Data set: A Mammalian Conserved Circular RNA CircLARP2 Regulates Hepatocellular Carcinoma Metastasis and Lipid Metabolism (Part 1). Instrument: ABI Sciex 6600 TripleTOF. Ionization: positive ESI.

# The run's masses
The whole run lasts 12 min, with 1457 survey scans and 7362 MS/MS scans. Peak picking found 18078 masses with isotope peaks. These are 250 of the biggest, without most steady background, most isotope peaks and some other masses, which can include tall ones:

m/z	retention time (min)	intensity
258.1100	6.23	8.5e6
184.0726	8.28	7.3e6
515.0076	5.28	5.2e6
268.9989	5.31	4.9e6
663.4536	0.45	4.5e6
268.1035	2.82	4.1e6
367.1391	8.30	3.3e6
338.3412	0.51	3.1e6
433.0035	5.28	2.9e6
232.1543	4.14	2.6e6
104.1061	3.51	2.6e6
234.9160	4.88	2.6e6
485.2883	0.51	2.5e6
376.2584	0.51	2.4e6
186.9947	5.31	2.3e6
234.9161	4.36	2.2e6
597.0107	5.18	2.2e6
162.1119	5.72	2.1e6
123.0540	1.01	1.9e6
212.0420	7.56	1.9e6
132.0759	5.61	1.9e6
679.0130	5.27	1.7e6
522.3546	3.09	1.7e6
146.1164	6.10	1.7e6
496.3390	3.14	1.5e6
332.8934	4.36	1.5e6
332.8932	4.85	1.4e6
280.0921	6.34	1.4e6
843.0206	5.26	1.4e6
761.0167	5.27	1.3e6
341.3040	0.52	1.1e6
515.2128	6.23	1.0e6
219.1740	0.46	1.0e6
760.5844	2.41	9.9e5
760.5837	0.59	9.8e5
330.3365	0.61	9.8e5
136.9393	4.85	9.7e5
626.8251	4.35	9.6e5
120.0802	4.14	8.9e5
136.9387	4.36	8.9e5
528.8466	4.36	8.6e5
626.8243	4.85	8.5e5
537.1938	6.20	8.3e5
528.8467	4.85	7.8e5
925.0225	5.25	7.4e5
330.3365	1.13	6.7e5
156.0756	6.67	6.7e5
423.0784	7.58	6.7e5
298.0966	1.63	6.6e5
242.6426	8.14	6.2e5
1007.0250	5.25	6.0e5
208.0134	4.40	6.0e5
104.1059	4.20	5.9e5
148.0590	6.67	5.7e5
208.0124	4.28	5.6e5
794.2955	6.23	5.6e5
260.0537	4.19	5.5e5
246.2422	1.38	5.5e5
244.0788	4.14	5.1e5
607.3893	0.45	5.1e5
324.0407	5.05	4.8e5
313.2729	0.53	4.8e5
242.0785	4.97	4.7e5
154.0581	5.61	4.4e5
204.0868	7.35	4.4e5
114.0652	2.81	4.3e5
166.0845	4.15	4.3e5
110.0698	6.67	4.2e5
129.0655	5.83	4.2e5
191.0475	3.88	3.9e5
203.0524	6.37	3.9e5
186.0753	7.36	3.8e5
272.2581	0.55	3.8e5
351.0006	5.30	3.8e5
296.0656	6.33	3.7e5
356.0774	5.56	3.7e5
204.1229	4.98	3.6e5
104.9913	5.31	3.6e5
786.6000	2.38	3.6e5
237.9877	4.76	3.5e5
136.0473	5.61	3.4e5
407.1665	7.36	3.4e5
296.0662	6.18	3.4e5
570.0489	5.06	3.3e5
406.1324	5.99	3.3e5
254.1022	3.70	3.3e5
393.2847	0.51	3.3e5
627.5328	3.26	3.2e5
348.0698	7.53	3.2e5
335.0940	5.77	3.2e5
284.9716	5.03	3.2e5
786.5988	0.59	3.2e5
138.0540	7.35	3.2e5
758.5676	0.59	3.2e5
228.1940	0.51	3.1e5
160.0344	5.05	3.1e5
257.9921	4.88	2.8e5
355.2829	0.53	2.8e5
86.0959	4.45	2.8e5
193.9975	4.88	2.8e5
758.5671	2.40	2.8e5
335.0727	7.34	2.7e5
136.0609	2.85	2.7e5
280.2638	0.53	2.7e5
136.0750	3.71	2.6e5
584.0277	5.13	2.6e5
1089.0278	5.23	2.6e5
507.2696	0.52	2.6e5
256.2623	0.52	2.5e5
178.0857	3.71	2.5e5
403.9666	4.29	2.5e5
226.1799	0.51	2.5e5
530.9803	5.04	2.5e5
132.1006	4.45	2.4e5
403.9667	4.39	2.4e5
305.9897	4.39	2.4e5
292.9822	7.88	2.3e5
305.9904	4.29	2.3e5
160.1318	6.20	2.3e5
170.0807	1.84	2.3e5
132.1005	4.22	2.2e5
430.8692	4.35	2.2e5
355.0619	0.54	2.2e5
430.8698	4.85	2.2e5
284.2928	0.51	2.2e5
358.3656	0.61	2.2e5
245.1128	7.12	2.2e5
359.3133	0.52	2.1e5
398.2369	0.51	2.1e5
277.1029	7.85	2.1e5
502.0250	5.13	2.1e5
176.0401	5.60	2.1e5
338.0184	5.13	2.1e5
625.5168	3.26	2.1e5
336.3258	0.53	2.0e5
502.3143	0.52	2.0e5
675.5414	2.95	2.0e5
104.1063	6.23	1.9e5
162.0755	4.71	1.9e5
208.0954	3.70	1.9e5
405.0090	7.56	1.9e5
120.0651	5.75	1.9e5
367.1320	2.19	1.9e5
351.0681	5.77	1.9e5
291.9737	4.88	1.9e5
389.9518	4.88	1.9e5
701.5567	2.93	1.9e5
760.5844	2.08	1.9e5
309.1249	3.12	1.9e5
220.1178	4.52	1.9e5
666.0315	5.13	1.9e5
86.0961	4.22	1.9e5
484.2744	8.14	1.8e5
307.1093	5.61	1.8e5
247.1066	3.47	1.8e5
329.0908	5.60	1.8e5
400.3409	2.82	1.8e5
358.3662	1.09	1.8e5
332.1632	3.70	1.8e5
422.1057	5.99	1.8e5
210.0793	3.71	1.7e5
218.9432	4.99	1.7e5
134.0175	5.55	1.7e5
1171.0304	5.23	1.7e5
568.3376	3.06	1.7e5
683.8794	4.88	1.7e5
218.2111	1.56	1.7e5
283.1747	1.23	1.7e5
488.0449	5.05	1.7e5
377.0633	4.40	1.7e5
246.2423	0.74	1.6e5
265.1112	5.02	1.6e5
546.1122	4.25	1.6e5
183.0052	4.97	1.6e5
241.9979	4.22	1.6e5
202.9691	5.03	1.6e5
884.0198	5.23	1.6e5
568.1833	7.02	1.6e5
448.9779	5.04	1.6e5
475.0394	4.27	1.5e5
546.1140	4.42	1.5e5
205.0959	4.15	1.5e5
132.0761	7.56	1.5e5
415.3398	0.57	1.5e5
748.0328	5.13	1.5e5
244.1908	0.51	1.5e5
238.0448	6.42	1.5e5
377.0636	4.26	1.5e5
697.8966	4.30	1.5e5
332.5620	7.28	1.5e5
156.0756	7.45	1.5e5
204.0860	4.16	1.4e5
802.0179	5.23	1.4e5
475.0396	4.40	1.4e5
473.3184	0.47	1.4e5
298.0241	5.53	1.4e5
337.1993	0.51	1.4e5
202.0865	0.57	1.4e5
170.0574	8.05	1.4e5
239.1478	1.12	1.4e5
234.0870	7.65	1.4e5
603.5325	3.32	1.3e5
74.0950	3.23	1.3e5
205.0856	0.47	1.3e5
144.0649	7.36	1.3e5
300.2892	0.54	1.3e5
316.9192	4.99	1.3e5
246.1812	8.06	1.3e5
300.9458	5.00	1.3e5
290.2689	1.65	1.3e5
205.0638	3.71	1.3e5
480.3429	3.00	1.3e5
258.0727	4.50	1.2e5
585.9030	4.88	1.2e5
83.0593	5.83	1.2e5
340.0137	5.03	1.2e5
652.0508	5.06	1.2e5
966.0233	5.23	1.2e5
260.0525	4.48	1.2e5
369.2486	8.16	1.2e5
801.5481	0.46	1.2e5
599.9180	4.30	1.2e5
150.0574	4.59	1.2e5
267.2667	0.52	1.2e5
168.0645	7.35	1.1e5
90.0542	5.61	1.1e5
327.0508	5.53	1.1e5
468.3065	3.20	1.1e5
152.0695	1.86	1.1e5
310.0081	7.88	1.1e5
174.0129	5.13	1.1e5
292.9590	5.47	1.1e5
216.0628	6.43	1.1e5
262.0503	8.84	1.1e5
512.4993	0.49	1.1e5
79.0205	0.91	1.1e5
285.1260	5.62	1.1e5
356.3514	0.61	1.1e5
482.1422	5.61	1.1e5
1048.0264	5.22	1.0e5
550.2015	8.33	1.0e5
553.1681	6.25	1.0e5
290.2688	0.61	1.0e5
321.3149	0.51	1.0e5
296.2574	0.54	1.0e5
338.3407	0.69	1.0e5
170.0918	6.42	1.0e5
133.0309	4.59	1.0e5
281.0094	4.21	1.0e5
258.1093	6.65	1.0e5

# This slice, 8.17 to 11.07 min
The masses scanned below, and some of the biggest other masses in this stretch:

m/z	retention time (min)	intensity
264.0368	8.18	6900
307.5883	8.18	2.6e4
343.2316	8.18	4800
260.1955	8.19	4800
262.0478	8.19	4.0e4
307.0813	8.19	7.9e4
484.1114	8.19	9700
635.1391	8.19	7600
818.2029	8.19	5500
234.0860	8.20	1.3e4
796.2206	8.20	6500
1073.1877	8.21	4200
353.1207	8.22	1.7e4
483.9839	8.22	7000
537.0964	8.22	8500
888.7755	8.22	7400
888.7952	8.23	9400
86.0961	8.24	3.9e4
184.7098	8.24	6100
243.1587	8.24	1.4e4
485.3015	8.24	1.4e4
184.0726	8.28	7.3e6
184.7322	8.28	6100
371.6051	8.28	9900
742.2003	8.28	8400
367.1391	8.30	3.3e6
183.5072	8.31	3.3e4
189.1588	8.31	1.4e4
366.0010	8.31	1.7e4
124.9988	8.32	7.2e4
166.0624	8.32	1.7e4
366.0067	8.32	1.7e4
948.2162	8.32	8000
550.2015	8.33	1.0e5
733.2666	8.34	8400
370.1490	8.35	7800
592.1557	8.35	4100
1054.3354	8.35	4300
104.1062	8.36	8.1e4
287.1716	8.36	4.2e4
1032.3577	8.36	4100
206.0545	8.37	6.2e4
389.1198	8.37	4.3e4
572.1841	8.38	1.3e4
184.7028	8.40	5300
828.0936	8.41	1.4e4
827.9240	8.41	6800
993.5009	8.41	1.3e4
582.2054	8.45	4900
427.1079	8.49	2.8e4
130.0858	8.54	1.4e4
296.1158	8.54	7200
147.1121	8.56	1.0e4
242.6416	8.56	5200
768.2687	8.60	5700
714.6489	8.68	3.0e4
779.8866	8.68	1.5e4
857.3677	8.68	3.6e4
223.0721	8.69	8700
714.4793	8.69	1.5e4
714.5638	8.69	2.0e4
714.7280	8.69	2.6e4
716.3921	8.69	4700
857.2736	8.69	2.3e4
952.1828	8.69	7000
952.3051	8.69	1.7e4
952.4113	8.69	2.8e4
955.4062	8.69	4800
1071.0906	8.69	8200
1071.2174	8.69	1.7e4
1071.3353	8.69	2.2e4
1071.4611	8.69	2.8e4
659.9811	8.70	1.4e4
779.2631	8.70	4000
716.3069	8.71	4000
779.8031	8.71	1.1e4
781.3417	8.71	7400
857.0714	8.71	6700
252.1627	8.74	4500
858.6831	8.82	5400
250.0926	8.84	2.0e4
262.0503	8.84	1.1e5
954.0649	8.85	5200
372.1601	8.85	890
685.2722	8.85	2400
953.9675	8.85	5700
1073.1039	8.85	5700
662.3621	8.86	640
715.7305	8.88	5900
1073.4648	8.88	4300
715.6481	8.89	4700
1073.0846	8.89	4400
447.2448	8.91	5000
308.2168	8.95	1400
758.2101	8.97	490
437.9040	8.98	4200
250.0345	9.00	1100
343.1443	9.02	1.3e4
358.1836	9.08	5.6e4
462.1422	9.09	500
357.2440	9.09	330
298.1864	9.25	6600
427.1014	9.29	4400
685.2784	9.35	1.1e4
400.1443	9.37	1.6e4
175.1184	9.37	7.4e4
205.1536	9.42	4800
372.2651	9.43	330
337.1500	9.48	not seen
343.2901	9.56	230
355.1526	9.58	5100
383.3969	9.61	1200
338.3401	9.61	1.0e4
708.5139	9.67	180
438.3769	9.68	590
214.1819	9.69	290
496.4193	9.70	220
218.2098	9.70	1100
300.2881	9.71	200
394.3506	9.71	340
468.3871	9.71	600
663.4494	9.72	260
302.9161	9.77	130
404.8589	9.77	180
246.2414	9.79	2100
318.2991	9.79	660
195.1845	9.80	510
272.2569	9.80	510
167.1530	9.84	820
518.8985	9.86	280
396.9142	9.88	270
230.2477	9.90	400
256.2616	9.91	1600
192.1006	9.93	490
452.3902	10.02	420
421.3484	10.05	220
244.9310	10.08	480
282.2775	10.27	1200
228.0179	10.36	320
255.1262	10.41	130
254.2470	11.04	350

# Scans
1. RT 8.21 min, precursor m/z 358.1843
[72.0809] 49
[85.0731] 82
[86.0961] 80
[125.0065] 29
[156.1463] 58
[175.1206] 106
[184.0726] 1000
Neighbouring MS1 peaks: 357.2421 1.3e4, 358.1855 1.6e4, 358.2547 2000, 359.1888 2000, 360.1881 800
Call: Formula candidates: C17H28NO7+ 0.37. By mass alone: 86.0961 C5H12N+.

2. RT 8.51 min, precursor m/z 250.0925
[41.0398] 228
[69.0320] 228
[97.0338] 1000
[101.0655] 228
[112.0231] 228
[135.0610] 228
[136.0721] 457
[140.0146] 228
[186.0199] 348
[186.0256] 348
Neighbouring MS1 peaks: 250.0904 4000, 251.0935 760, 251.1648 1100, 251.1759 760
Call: Ion formula probably C10H12N5O3+. A better scan would help confirm this. Much of the strong signal is not assigned to this ion.

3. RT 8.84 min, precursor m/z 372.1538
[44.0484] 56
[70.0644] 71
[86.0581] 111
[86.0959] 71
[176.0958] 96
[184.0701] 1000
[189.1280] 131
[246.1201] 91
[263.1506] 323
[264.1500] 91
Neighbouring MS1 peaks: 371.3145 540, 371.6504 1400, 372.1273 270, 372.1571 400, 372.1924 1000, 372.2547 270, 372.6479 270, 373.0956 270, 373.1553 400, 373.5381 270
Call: By mass alone: 86.0959 C5H12N+, 70.0644 C4H8N+, 44.0484 C2H6N+. The spectrum may be mixed.

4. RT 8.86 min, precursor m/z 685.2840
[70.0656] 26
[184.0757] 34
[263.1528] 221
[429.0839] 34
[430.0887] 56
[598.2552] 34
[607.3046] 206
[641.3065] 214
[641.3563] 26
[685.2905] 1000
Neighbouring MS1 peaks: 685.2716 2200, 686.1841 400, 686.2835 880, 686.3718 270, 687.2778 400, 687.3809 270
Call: By mass alone: 70.0656 C4H8N+.

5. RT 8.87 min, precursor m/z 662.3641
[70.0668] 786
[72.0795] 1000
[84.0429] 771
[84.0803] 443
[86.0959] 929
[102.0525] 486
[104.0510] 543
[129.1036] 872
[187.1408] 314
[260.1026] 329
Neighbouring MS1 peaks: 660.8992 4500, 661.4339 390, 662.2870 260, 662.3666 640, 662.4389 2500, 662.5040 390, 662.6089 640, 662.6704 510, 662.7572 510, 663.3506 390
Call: By mass alone: 129.1036 C6H13N2O+, 86.0959 C5H12N+, 84.0803 C5H10N+, 72.0795 C4H10N+. The spectrum may be mixed.

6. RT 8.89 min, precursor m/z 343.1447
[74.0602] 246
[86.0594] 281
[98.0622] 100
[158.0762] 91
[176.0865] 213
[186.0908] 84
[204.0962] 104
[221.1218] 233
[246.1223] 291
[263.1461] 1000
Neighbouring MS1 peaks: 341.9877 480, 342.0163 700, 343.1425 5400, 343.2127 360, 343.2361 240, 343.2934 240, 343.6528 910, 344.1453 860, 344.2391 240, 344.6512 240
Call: By mass alone: 86.0594 C4H8NO+, 74.0602 C3H8NO+.

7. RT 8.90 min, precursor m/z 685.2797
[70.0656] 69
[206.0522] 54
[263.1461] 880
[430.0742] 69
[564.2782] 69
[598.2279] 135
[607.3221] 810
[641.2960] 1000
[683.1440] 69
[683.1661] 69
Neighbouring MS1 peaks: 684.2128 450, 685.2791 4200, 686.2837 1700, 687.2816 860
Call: By mass alone: 70.0656 C4H8N+.

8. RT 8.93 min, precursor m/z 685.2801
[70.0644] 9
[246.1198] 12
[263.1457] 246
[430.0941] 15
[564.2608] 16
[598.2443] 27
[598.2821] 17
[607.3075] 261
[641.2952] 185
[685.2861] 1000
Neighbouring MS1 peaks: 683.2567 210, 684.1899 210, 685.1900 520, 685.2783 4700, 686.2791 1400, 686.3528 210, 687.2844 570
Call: Neutral losses: CO2 to 641.2952.

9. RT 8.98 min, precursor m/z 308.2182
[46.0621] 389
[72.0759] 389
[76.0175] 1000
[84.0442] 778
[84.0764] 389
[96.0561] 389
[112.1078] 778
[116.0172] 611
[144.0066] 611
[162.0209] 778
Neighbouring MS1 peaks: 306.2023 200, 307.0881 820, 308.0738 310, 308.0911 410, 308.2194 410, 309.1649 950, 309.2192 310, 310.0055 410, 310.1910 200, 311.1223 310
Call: Unassigned. The spectrum may be mixed.

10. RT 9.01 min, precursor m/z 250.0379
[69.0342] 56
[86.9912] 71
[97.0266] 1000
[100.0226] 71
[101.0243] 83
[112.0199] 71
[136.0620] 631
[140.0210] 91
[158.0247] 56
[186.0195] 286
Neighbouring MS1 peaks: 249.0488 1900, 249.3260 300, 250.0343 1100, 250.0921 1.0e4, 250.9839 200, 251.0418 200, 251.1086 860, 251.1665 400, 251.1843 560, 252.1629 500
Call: No annotation.

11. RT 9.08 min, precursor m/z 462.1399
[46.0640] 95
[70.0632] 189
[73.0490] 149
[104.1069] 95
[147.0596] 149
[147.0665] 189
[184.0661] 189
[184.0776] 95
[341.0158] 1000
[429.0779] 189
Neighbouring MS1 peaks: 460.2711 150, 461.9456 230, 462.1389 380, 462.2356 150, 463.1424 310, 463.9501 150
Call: By mass alone: 104.1069 C5H14NO+, 46.0640 C2H8N+.

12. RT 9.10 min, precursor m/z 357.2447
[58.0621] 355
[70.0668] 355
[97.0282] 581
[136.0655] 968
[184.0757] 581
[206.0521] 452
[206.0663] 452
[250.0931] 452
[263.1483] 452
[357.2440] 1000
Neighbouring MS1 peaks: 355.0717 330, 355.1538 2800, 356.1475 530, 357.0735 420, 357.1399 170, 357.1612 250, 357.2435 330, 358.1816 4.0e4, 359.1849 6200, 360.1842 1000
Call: No confident match or formula. The spectrum may be mixed.

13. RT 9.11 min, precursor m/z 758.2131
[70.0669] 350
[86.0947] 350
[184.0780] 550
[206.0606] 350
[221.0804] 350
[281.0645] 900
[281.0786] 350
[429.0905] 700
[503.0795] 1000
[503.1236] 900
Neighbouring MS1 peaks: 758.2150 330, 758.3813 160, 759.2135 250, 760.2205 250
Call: Formula candidates: C32H40NO20+ 0.31.

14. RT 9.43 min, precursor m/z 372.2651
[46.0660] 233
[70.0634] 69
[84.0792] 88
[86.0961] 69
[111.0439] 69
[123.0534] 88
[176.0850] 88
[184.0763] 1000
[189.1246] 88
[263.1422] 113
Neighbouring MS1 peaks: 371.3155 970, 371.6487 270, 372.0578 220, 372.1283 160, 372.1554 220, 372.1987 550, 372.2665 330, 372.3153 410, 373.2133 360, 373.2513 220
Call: Formula candidates: C22H34N3O2+ 0.11. By mass alone: 86.0961 C5H12N+, 84.0792 C5H10N+, 70.0634 C4H8N+, 46.0660 C2H8N+. The spectrum may be mixed.

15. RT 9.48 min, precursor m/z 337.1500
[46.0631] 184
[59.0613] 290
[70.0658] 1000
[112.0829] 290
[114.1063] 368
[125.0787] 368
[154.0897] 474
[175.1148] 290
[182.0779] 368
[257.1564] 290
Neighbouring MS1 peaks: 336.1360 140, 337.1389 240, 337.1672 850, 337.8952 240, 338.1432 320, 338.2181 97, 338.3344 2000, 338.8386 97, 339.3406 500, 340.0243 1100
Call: By mass alone: 70.0658 C4H8N+, 59.0613 C2H7N2+.

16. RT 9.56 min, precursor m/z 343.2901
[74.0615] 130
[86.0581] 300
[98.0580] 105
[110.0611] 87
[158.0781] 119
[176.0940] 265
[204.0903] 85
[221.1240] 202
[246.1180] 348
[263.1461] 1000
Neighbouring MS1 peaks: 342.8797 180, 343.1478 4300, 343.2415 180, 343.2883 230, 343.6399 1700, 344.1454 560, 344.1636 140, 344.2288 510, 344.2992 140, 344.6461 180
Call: By mass alone: 110.0611 C6H8NO+, 74.0615 C3H8NO+. The spectrum may be mixed.

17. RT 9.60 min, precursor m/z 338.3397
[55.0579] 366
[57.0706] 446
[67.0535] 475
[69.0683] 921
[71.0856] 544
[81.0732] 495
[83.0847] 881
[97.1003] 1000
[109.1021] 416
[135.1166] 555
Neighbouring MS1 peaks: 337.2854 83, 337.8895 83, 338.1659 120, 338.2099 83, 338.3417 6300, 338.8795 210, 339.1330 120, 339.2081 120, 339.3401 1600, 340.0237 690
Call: Likely the lipid FA 22:1 amide (C22H43NO, [M+H]+).
Peak assignments:
- 135.1166 C10H15+
- 109.1021 C8H13+
- 97.1003 C7H13+
- 83.0847 C6H11+
- 71.0856 C5H11+
- 69.0683 C5H9+
- 67.0535 C5H7+
- 57.0706 C4H9+

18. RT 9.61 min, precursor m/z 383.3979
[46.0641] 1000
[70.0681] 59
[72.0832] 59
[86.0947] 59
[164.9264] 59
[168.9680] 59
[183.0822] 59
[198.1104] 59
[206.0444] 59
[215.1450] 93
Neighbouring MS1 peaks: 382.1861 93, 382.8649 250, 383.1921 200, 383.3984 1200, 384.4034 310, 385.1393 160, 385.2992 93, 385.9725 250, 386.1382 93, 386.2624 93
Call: Ion formula probably C24H51N2O+.
Peak assignments:
- 46.0641 C2H8N+

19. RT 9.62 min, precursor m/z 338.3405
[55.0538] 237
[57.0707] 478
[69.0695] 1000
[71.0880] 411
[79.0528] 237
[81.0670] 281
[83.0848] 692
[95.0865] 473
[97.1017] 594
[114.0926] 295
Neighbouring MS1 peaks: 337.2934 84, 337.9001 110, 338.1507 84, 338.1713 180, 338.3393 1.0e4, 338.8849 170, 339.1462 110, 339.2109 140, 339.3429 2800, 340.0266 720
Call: Ion formula probably C22H44NO+.
Peak assignments:
- 114.0926 C6H12NO+
- 97.1017 C7H13+
- 95.0865 C7H11+
- 83.0848 C6H11+
- 79.0528 C6H7+
- 69.0695 C5H9+
- 57.0707 C4H9+
- 55.0538 C4H7+

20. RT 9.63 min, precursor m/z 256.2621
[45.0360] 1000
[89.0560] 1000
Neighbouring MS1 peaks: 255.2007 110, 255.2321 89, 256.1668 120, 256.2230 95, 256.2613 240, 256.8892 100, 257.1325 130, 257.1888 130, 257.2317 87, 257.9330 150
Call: Ion formula probably C16H34NO+. A better scan would help confirm this. Much of the strong signal is not assigned to this ion. The spectrum may be mixed.

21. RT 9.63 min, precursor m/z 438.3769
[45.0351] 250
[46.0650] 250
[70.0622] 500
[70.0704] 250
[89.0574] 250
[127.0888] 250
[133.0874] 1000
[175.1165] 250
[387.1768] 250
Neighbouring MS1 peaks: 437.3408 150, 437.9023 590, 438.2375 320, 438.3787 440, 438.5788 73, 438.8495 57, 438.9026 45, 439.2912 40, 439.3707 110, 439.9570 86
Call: The ion is C23H52NO6+. A better scan would help confirm this. The spectrum may be mixed.

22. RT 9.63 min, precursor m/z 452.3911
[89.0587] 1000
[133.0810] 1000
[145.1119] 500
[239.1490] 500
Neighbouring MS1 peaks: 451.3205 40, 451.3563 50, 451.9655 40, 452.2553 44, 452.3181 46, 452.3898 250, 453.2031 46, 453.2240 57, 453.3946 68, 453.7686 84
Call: C24H54NO6+; most likely C24H50O6 as [M+NH4]+. No structure assigned. Class: Organooxygen compounds. A better scan would help confirm this. The spectrum may be mixed.
Peak assignments:
- 239.1490 C10H23O6+
Ranked candidates for C24H50O6 [M+NH4]+:
- 28% CCCCCCCCCCCCCCOCCOCCOCCOCCOCCO
- 6% CCCCCCCCCCCCC(C)OCCOCCOCCOCCOCCO (in silico)
- 66% none of these

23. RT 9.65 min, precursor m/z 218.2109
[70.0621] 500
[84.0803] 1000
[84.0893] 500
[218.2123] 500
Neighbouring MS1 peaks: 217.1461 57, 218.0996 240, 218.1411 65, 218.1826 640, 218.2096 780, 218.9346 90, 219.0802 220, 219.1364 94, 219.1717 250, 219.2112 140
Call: Ion formula probably C12H28NO2+. The spectrum may be mixed.
Peak assignments:
- 218.2123 precursor
- 84.0803 C5H10N+

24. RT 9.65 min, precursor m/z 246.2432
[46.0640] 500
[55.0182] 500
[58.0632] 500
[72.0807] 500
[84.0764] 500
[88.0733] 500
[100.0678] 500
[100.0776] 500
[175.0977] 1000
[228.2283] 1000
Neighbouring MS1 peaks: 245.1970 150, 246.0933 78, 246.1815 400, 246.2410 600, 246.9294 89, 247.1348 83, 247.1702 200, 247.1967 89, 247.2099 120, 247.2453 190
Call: The ion is C14H32NO2+. A better scan would help confirm this. Much of the strong signal is not assigned to this ion. The spectrum may be mixed.

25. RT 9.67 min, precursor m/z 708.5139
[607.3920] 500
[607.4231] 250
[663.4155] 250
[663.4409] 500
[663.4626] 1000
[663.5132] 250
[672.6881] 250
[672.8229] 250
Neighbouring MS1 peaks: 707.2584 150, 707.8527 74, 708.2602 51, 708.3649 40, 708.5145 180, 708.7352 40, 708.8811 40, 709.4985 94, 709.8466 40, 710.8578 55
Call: Formula candidates: C37H75NO9P+ 0.09. The spectrum may be mixed.

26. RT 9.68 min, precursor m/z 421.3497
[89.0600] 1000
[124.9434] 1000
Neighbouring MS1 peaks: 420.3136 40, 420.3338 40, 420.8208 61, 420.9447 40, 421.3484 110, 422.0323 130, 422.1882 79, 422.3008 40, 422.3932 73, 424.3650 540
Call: Ion formula probably C23H49O6+. This ion alone may not settle the call. The spectrum may be mixed.

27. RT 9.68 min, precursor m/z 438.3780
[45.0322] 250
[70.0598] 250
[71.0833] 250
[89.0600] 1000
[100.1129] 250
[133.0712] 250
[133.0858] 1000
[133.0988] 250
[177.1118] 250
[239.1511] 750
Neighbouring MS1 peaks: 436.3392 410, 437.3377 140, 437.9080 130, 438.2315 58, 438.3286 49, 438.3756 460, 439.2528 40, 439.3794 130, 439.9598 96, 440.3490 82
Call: The ion is C23H52NO6+. Class: Organooxygen compounds.
Peak assignments:
- 45.0322 C2H5O+

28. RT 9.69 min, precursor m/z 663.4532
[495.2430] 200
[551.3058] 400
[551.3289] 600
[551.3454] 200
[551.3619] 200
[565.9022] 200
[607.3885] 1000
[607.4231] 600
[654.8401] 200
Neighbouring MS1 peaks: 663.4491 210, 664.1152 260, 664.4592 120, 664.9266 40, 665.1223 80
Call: [M+H]+ of C42H63O4P; best candidate, uncertain: Tris(2,4-di-tert-butylphenyl)phosphate, CC(C)(C)c1ccc(OP(=O)(Oc2ccc(C(C)(C)C)cc2C(C)(C)C)Oc2ccc(C(C)(C)C)cc2C(C)(C)C)c(C(C)(C)C)c1. The spectrum may be mixed.
Peak assignments:
- 607.4231 C39H60O3P+
- 607.3885 C38H56O4P+
- 551.3619 C35H52O3P+
- 551.3289 C34H48O4P+
Ranked candidates for C42H63O4P [M+H]+:
- 51% Tris(2,4-di-tert-butylphenyl)phosphate, CC(C)(C)c1ccc(OP(=O)(Oc2ccc(C(C)(C)C)cc2C(C)(C)C)Oc2ccc(C(C)(C)C)cc2C(C)(C)C)c(C(C)(C)C)c1
- 49% none of these

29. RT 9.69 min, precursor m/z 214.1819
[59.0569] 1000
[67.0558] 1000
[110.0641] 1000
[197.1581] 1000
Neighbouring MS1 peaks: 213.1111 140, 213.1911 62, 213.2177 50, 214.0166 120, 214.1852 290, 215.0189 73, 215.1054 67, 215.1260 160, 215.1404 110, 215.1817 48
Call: Ion formula probably C12H24NO2+. A better scan would help confirm this.

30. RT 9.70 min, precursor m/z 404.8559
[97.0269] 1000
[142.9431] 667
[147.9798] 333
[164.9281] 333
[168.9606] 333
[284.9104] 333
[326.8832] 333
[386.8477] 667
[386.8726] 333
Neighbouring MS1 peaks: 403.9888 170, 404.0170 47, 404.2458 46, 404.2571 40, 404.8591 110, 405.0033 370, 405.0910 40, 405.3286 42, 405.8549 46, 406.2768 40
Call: Reads as inorganic or metal-containing ion. The spectrum may be mixed.

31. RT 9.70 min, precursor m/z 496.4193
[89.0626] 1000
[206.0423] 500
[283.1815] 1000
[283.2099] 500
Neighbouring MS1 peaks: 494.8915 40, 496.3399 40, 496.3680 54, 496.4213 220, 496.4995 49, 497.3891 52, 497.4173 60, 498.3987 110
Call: Ion formula probably C26H58NO7+. Much of the strong signal is not assigned to this ion. The spectrum may be mixed.

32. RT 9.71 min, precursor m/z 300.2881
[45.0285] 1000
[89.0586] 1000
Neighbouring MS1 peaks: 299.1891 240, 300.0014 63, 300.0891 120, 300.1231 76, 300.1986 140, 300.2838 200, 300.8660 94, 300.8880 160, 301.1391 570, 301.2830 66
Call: Ion formula probably C18H38NO2+.

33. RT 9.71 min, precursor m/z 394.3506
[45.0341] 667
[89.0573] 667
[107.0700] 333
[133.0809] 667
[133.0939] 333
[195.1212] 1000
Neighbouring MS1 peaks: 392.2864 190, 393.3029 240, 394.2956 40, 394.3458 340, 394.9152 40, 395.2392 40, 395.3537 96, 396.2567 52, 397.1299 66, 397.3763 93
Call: C21H48NO5+; most likely C21H44O5 as [M+NH4]+. No structure assigned. A better scan would help confirm this.
Peak assignments:
- 195.1212 C8H19O5+
- 107.0700 C4H11O3+
- 45.0341 C2H5O+
Ranked candidates for C21H44O5 [M+NH4]+:
- 12% 2-[2-[2-(2-tridecoxyethoxy)ethoxy]ethoxy]ethanol, CCCCCCCCCCCCCOCCOCCOCCOCCO
- 6% 2-[2-[2-(2-tridecan-7-yloxyethoxy)ethoxy]ethoxy]ethanol, CCCCCCC(CCCCCC)OCCOCCOCCOCCO
- 4% CCCCCCCCCCCC(C)OCCOCCOCCOCCO (in silico)
- 78% none of these

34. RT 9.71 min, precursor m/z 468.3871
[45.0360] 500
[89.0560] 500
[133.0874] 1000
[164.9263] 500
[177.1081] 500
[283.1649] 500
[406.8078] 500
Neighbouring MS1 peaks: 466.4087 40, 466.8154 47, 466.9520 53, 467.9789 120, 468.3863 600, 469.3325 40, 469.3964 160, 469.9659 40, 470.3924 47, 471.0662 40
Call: Ion formula probably C24H54NO7+. A better scan would help confirm this. Much of the strong signal is not assigned to this ion.

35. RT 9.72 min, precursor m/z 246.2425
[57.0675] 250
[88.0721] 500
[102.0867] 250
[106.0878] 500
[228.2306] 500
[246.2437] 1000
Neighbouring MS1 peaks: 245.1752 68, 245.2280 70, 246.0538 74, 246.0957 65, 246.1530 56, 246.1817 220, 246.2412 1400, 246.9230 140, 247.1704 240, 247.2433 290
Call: Ion formula probably C14H32NO2+. A better scan would help confirm this.

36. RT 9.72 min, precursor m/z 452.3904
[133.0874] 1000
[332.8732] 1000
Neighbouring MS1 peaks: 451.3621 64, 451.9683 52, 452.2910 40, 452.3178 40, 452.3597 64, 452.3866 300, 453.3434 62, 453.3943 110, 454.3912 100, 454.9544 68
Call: C24H54NO6+; most likely C24H50O6 as [M+NH4]+. No structure assigned. A better scan would help confirm this. The spectrum may be mixed.
Ranked candidates for C24H50O6 [M+NH4]+:
- 28% CCCCCCCCCCCCCCOCCOCCOCCOCCOCCO
- 6% CCCCCCCCCCCCC(C)OCCOCCOCCOCCOCCO (in silico)
- 66% none of these

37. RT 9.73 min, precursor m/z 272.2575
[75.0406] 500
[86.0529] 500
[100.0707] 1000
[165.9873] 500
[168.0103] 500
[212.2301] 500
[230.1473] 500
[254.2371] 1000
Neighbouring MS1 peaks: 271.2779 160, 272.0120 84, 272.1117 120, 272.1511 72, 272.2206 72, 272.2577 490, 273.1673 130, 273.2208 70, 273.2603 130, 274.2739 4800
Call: Ion formula probably C16H34NO2+. A better scan would help confirm this. Much of the strong signal is not assigned to this ion.

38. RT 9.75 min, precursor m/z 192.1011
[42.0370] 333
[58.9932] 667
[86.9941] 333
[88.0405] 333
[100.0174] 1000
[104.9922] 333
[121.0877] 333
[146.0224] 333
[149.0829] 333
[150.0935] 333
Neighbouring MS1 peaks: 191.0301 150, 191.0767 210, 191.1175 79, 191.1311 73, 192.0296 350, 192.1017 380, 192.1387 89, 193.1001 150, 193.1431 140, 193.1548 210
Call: Ion formula probably C11H14NO2+. The call may need more than this one scan. The spectrum may be mixed.

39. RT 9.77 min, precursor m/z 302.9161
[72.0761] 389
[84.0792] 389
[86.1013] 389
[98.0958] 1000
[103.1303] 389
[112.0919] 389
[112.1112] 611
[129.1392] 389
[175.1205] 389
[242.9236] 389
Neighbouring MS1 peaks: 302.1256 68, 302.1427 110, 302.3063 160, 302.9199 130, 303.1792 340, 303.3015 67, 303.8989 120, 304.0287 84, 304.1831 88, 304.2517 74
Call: By mass alone: 98.0958 C6H12N+, 84.0792 C5H10N+.

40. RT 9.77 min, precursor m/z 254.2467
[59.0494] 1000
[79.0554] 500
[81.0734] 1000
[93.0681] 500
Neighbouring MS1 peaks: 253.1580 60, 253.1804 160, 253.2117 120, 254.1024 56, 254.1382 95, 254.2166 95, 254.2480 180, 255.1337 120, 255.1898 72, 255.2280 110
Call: Ion formula probably C16H32NO+. This ion alone may not settle the call. The spectrum may be mixed.
Peak assignments:
- 79.0554 C6H7+
- 59.0494 C3H7O+

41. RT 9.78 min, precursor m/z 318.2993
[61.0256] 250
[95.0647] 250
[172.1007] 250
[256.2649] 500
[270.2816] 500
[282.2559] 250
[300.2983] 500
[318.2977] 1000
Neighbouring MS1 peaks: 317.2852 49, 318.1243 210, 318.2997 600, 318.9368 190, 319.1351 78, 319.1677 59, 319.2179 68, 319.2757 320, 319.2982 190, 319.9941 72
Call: The ion is C18H40NO3+. A better scan would help confirm this. The spectrum may be mixed.
Peak assignments:
- 318.2977 precursor
- 270.2816 C17H36NO+
- 256.2649 C16H34NO+

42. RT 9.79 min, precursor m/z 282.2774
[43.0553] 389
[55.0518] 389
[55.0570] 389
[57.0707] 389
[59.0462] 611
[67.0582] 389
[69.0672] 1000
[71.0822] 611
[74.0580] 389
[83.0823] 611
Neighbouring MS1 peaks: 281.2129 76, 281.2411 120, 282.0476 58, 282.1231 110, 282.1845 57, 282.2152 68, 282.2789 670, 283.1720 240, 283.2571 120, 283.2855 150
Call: Ion formula probably C18H36NO+. Much of the strong signal is not assigned to this ion.

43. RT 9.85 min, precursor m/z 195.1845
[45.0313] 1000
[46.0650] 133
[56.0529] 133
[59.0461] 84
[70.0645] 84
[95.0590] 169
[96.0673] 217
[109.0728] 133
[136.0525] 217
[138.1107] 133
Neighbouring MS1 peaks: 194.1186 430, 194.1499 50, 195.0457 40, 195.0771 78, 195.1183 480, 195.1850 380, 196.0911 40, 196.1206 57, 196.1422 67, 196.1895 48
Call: By mass alone: 70.0645 C4H8N+, 46.0650 C2H8N+. The spectrum may be mixed.

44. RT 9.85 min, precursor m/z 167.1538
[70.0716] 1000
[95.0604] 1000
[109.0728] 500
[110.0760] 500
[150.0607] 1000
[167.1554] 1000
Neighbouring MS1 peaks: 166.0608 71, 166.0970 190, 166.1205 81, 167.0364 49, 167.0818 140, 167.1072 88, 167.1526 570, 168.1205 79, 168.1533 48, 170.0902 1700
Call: Ion formula probably C10H19N2+. Much of the strong signal is not assigned to this ion.

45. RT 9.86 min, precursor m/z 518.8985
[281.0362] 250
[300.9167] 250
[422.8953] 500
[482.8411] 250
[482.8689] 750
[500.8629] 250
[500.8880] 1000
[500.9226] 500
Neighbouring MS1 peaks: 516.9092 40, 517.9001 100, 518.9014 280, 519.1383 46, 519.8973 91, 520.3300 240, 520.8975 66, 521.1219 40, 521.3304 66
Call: Reads as inorganic or metal-containing ion.

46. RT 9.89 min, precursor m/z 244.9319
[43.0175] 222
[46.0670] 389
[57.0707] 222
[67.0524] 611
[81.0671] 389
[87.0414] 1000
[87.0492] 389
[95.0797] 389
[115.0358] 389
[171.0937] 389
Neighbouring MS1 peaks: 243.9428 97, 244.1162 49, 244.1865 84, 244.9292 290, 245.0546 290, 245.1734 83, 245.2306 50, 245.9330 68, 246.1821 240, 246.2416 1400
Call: By mass alone: 43.0175 C2H3O+. The spectrum may be mixed.

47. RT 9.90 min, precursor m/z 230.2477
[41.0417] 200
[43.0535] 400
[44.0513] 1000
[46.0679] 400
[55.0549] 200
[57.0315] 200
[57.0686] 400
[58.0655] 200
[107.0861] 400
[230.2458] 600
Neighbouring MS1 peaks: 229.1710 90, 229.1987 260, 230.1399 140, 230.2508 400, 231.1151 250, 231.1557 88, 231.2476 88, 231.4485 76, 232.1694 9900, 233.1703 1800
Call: C14H32NO+; most likely C14H31NO as [M+H]+. No structure assigned. Much of the strong signal is not assigned to this ion.

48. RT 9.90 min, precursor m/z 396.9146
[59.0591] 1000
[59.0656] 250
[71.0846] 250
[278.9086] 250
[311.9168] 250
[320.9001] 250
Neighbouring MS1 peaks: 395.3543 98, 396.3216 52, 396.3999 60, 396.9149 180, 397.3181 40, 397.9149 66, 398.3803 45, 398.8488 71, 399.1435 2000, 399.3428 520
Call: By mass alone: 71.0846 C5H11+, 59.0591 C2H7N2+. The spectrum may be mixed.

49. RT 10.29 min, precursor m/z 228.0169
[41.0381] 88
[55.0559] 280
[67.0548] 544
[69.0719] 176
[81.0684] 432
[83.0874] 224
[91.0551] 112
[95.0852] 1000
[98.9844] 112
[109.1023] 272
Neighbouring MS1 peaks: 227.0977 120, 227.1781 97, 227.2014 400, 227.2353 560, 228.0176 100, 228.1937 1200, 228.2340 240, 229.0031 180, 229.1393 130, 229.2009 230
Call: By mass alone: 67.0548 C5H7+, 41.0381 C3H5+. The spectrum may be mixed.

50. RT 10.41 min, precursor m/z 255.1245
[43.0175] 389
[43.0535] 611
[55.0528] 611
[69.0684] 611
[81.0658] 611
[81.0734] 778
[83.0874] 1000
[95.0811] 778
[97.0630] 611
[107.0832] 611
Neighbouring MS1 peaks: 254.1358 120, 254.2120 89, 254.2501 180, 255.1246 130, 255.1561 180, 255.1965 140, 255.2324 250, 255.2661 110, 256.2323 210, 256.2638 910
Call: By mass alone: 69.0684 C5H9+, 55.0528 C4H7+, 43.0535 C3H7+, 43.0175 C2H3O+. The spectrum may be mixed.

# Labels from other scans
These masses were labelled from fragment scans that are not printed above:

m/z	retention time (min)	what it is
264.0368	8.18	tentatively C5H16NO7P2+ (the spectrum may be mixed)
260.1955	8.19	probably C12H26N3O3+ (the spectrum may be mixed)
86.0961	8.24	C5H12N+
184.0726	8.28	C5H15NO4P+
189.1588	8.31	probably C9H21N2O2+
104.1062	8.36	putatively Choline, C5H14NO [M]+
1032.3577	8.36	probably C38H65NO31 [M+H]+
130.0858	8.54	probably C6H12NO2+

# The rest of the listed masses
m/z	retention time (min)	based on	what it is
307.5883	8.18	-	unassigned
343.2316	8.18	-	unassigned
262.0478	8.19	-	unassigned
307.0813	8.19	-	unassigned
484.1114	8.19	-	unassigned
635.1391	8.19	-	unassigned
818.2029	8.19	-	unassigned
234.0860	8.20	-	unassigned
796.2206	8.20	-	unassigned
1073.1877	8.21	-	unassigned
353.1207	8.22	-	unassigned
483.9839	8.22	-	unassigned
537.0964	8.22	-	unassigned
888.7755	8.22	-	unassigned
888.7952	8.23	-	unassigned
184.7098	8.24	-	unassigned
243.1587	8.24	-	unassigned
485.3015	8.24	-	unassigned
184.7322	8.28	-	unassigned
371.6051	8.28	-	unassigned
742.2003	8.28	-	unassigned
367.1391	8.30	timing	probably [2M+H]+ of the molecule that gives 184.0726 (C5H14NO4P)
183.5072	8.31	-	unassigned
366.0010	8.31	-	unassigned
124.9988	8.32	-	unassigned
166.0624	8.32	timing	probably [M+H-H2O]+ of the molecule that gives 184.0726 (C5H14NO4P)
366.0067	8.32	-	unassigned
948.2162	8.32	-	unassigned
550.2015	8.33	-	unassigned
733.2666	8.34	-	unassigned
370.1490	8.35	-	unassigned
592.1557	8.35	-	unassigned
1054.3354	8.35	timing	probably [M+Na]+ of the molecule that gives 1032.3577 (C38H65NO31)
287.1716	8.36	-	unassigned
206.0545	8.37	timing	probably [M+Na]+ of the molecule that gives 184.0726 (C5H14NO4P)
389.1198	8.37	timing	probably [2M+Na]+ of the molecule that gives 184.0726 (C5H14NO4P)
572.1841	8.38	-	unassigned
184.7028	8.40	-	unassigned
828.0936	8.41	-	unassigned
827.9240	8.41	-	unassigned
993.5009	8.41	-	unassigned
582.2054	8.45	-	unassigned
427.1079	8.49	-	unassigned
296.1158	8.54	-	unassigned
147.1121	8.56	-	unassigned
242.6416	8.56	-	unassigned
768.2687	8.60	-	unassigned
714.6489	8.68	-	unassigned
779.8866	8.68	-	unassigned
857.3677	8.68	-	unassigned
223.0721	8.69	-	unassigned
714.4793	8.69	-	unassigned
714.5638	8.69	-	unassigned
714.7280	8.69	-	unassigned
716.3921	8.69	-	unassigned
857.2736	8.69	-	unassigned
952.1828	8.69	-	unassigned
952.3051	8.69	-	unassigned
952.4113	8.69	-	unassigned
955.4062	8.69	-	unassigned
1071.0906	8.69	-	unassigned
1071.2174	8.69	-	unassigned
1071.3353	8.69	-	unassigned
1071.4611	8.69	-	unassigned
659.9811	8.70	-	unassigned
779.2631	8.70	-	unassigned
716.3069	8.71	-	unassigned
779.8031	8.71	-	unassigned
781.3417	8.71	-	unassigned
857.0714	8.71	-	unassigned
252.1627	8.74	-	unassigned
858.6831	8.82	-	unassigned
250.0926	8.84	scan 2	tentatively C10H12N5O3+ (the spectrum may be mixed)
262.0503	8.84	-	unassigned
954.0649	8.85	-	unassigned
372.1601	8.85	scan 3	unassigned
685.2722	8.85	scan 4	unassigned
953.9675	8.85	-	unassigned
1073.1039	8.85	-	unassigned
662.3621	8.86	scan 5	unassigned
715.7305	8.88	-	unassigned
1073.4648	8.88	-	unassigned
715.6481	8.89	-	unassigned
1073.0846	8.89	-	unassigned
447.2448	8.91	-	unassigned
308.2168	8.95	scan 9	unassigned
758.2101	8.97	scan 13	unassigned
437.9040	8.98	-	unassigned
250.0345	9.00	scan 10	unassigned
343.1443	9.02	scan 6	unassigned
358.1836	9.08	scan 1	unassigned
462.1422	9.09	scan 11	unassigned
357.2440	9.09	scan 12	unassigned
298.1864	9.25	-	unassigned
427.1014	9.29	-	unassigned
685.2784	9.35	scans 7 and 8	unassigned
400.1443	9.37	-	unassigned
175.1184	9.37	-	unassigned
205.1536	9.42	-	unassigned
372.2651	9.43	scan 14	unassigned
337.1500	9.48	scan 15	unassigned
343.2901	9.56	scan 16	unassigned
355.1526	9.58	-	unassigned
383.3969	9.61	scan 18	tentatively C24H51N2O+
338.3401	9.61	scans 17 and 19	likely FA 22:1 amide, C22H43NO [M+H]+, usually a lab contaminant
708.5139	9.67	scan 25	unassigned
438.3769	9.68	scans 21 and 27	probably C23H52NO6+ (the spectrum may be mixed)
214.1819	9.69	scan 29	tentatively C12H24NO2+
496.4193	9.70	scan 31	tentatively C26H58NO7+ (the spectrum may be mixed)
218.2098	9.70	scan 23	tentatively C12H28NO2+ (the spectrum may be mixed)
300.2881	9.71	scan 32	tentatively C18H38NO2+
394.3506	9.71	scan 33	probably C21H44O5 [M+NH4]+
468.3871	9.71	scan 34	tentatively C24H54NO7+ (the spectrum may be mixed)
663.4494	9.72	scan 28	tentatively Tris(2,4-di-tert-butylphenyl)phosphate, C42H63O4P [M+H]+ (the spectrum may be mixed), usually a lab contaminant
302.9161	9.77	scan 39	unassigned
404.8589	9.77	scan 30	probably an inorganic or metal-containing ion
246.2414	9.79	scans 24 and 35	probably C14H32NO2+ (the spectrum may be mixed)
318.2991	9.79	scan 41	probably C18H40NO3+ (the spectrum may be mixed)
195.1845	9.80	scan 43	unassigned
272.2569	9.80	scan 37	tentatively C16H34NO2+ (the spectrum may be mixed)
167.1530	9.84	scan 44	tentatively C10H19N2+ (the spectrum may be mixed)
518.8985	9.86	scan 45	probably an inorganic or metal-containing ion
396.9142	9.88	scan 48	unassigned
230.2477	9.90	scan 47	probably C14H31NO [M+H]+ (the spectrum may be mixed)
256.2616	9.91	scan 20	tentatively C16H34NO+ (the spectrum may be mixed)
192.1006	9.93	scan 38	tentatively C11H14NO2+ (the spectrum may be mixed)
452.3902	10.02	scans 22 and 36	probably C24H50O6 [M+NH4]+ (the spectrum may be mixed)
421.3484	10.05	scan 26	tentatively C23H49O6+ (the spectrum may be mixed)
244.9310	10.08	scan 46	unassigned
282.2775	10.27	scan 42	tentatively C18H36NO+ (the spectrum may be mixed)
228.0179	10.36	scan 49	unassigned
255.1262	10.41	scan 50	unassigned
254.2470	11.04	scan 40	tentatively C16H32NO+ (the spectrum may be mixed)

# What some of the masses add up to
- At 8.28 min, 5 masses probably come from one molecule, C5H14NO4P: 184.0726 [M+H]+, 206.0545 [M+Na]+, 166.0624 [M+H-H2O]+, 367.1391 [2M+H]+ and 389.1198 [2M+Na]+.
- At 8.36 min, 2 masses probably come from one molecule, C38H65NO31: 1032.3577 [M+H]+ and 1054.3354 [M+Na]+.